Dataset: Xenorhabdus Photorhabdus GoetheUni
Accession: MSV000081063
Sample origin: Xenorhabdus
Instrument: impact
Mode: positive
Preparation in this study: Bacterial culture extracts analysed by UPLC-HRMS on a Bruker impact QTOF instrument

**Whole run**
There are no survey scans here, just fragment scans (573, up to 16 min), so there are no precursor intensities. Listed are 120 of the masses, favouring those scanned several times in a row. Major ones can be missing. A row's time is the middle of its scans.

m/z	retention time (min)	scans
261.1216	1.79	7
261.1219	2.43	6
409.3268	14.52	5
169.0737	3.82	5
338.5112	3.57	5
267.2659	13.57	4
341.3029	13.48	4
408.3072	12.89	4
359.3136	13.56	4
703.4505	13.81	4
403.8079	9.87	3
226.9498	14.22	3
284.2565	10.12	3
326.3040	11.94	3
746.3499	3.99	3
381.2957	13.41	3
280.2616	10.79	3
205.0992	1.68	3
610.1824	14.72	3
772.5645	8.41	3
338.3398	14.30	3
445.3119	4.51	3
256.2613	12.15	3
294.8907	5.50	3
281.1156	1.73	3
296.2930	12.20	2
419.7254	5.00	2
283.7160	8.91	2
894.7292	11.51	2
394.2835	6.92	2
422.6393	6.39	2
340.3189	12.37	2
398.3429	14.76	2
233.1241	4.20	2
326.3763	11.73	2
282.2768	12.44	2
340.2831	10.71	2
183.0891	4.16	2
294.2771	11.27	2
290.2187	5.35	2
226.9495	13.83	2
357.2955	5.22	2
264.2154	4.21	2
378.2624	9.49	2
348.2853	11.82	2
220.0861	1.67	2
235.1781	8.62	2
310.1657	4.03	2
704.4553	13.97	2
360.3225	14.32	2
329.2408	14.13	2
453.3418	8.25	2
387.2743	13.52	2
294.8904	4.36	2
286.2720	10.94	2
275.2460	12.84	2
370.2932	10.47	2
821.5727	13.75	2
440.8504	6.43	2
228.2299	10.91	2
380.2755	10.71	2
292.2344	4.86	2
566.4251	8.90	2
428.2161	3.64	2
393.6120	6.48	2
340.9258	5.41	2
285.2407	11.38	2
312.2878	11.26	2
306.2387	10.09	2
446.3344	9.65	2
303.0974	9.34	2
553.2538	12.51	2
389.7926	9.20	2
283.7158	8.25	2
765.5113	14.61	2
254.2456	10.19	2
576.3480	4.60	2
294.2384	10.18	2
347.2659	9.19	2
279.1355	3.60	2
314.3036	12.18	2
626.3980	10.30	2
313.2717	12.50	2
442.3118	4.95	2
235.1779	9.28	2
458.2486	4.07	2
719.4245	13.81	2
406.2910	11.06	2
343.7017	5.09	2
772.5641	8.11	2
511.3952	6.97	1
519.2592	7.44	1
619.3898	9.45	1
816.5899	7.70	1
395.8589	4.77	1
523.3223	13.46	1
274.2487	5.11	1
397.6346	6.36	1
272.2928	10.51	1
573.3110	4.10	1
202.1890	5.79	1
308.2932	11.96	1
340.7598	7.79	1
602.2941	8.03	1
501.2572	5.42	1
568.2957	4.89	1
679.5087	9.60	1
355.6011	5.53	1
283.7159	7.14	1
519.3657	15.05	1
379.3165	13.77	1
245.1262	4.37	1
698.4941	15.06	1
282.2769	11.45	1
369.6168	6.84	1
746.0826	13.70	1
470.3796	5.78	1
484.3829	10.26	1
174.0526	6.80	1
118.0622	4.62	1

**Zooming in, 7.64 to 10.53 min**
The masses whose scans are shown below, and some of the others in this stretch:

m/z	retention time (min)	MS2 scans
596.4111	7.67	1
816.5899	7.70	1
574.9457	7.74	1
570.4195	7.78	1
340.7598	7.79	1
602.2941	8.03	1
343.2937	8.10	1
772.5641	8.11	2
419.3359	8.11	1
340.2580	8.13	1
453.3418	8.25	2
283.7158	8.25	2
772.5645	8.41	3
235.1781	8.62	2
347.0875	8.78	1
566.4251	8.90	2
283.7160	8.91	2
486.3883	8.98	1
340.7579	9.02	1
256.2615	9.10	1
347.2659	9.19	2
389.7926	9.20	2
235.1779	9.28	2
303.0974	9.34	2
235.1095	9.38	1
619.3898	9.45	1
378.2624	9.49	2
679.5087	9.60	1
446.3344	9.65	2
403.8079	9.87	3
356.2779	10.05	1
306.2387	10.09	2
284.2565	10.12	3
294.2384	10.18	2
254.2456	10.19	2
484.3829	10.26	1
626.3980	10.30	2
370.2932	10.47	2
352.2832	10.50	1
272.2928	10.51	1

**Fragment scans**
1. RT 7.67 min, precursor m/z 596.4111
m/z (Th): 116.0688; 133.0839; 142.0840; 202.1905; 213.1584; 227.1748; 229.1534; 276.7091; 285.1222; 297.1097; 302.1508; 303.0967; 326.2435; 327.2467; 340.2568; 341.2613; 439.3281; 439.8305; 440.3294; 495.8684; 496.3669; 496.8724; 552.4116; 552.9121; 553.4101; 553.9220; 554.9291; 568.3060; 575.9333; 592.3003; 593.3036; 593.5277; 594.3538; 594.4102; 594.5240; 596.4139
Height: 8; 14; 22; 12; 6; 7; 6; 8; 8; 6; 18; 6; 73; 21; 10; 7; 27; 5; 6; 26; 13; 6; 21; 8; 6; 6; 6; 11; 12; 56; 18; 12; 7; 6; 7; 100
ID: Likely formula C32H55N5O4 ([M+Na]+, ion C32H55N5NaO4+). Another ion of the same compound would help confirm this.

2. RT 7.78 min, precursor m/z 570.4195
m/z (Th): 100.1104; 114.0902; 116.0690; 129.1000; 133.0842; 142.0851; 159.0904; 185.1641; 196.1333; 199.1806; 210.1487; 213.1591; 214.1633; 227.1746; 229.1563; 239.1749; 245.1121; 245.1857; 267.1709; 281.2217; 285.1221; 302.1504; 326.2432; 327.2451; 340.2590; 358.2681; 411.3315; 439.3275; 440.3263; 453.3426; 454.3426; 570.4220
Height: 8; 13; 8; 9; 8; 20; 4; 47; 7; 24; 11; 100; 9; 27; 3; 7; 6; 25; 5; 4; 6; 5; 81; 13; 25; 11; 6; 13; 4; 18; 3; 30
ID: Likely formula C29H55N5O6 ([M+H]+, ion C29H56N5O6+). Likely class: Carboxylic acids and derivatives.

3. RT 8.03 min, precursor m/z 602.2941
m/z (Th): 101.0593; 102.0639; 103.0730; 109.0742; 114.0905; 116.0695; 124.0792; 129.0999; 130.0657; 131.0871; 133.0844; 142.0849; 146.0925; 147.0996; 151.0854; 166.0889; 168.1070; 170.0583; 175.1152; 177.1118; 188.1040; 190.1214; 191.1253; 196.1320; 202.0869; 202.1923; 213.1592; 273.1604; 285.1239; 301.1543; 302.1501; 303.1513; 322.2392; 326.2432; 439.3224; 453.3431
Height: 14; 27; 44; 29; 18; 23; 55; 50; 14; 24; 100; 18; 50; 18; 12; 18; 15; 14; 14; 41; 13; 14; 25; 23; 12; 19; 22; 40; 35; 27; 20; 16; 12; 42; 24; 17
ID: Likely formula C33H39N5O6 ([M+H]+, ion C33H40N5O6+). This scan alone may not settle the call.

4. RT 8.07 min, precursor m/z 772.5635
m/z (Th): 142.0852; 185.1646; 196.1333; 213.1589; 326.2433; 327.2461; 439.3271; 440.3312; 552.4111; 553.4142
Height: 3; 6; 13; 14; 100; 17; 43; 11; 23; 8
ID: Likely formula C42H73N7O6 ([M+H]+, ion C42H74N7O6+).
Structure candidates for C42H73N7O6 [M+H]+, most likely first: Rhabdopeptide O, CNC(C(=O)NC(C(=O)N(C)C(C(=O)N(C)C(C(=O)NC(C(=O)N(C)C(C(=O)NCCc1ccccc1)C(C)C)C(C)C)C(C)C)C(C)C)C(C)C)C(C)C (0.12); CNC(C(=O)NC(C(=O)N(C)C(C(=O)N(C)C(C(=O)N(C)C(C(=O)NC(C(=O)NCCc1ccccc1)C(C)C)C(C)C)C(C)C)C(C)C)C(C)C)C(C)C (in silico) (0.06); other (0.82)

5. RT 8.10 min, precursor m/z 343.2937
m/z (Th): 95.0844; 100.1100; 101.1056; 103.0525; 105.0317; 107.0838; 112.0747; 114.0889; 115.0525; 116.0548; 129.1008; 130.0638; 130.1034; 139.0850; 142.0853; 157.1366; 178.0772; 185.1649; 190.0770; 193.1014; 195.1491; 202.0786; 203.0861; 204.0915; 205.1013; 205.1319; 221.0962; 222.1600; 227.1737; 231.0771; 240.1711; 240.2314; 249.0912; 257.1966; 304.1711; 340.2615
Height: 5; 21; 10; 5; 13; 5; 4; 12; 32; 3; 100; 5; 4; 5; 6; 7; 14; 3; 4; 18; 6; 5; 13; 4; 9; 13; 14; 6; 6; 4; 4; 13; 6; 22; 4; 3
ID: Composition C19H39N2O3+; not identified further. Likely class: Carboxylic acids and derivatives. This scan alone may not settle the call.

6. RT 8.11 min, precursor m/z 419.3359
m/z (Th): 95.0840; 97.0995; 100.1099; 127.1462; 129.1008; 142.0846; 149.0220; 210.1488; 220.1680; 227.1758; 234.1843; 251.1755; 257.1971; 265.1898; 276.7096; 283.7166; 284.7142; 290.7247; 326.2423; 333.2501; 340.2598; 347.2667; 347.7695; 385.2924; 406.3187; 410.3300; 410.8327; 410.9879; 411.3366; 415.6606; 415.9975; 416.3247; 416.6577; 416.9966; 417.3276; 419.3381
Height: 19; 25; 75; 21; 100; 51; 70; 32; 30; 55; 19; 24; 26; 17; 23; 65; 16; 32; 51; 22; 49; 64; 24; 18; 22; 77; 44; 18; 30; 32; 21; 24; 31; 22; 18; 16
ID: Fragments with one fitting formula: 127.1462 C9H19+, 100.1099 C6H14N+, 97.0995 C7H13+. No formula scored well. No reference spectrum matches.

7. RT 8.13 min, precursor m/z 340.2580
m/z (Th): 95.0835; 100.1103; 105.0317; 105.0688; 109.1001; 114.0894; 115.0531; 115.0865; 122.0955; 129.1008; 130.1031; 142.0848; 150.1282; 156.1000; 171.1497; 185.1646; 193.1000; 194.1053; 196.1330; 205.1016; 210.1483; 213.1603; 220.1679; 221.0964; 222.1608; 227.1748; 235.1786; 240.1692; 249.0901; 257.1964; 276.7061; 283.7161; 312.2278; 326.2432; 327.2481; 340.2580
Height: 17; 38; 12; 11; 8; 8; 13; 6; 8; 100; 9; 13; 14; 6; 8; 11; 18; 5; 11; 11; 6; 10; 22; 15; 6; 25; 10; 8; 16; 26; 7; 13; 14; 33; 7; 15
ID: Neutral losses: C2H4 to 312.2278. Fragments with one fitting formula: 115.0865 C5H11N2O+, 100.1103 C6H14N+. Ranked ion formulas (unconfirmed): C18H34N3O3+, score 0.23. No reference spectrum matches.

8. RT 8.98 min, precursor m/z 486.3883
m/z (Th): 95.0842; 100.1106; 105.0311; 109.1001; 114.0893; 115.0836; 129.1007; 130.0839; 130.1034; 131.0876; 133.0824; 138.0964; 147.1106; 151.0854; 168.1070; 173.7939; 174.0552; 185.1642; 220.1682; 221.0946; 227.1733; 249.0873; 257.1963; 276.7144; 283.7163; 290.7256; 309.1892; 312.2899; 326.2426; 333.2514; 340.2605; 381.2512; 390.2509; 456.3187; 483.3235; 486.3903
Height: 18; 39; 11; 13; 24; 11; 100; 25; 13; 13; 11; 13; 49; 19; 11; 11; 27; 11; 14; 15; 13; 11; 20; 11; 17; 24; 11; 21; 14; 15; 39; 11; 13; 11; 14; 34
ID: Likely formula C26H51N3O5 ([M+H]+, ion C26H52N3O5+). This scan alone may not settle the call.
Structure candidates for C26H51N3O5 [M+H]+, most likely first: CCCCCCCCCCCC(O)CC(=O)NC(C(=O)NC(CCCCN)C(=O)O)C(C)CC (in silico) (0.08); CCCCCCCCCCCC(O)CC(=O)NC(CC(C)C)C(=O)NC(CCCCN)C(=O)O (in silico) (0.03); other (0.89)

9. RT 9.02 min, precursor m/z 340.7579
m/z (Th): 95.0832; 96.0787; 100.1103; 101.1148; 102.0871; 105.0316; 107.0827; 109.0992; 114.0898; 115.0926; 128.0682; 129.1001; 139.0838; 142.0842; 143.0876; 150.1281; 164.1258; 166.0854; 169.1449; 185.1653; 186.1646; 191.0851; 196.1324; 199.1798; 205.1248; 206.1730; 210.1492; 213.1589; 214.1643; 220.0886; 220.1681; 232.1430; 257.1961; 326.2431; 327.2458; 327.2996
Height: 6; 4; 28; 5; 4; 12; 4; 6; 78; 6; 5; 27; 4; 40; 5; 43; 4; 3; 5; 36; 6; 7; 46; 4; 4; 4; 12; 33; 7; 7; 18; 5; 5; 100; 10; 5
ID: Fragments with one fitting formula: 100.1103 C6H14N+. No formula scored well. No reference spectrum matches.

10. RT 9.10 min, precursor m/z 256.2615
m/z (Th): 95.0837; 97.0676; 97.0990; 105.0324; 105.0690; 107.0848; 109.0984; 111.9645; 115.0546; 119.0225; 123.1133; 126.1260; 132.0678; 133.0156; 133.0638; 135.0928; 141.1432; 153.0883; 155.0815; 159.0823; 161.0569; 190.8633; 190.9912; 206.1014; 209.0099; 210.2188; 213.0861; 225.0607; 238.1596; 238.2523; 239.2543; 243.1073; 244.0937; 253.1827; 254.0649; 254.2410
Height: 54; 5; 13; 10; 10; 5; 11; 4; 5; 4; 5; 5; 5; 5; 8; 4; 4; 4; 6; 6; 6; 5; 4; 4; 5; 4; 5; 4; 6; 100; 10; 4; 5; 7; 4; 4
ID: Likely formula C16H33NO ([M+H]+, ion C16H34NO+).

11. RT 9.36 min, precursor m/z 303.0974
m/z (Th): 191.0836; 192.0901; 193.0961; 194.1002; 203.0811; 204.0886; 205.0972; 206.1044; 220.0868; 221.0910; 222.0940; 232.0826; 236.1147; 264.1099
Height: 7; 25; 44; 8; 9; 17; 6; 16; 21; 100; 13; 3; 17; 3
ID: Composition C18H16NaO3+; not identified further. Another ion of the same compound would help confirm this.

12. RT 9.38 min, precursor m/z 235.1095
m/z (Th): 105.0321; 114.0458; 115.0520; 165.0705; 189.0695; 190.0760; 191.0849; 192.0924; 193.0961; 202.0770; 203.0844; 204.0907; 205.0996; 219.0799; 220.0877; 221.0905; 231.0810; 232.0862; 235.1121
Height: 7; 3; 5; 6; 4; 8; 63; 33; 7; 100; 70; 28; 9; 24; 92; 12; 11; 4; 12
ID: Composition C17H15O+; not identified further.

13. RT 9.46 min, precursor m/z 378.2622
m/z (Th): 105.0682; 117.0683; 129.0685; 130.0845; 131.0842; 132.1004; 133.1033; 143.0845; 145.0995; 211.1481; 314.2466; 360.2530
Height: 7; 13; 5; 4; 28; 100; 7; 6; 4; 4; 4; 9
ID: Composition C22H36NO4+; not identified further. Likely class: Carboxylic acids and derivatives.

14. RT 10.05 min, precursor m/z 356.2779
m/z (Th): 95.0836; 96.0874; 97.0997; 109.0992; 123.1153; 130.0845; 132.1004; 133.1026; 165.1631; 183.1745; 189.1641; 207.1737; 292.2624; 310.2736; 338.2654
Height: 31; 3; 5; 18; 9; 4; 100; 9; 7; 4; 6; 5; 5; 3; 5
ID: Likely formula C20H37NO4 ([M+H]+, ion C20H38NO4+). Likely class: Carboxylic acids and derivatives.

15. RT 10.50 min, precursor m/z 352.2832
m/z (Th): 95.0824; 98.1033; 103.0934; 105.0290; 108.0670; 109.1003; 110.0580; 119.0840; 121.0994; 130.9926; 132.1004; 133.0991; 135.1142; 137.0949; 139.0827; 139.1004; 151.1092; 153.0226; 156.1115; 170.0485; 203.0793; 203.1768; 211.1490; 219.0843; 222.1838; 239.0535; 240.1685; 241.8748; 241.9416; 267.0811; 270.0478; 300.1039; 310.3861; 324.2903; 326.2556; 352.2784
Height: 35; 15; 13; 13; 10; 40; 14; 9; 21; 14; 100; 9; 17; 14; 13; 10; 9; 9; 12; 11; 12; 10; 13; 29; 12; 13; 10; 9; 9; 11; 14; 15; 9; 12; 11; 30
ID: Best ion formula, uncertain: C21H38NO3+.

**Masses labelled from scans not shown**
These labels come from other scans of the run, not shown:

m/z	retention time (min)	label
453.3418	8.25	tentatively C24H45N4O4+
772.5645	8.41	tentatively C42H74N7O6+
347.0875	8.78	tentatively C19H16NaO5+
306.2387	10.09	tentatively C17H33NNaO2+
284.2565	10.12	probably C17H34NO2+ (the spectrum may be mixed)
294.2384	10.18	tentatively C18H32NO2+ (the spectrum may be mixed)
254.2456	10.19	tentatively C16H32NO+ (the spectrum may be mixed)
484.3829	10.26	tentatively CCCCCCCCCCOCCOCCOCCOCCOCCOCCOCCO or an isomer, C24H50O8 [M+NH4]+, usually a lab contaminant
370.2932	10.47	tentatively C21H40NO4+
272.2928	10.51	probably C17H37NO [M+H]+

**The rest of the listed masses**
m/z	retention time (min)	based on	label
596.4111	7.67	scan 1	probably C32H55N5O4 [M+Na]+
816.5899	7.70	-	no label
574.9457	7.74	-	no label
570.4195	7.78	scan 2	probably C29H55N5O6 [M+H]+
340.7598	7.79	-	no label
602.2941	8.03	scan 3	probably C33H39N5O6 [M+H]+
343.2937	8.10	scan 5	probably C19H39N2O3+
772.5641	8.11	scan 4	probably C42H73N7O6 [M+H]+
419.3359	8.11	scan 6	no label
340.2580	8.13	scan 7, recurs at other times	no label (perhaps background, or a peak's tail)
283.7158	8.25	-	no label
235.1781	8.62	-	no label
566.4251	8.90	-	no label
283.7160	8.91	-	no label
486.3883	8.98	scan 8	probably C26H51N3O5 [M+H]+
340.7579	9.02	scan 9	no label
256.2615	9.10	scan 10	probably C16H33NO [M+H]+
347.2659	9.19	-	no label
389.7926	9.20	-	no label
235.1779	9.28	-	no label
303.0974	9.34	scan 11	probably C18H16NaO3+
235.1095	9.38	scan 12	C17H15O+
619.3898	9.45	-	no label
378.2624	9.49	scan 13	C22H36NO4+
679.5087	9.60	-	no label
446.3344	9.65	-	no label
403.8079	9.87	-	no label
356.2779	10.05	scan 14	probably C20H37NO4 [M+H]+
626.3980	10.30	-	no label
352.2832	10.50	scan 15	tentatively C21H38NO3+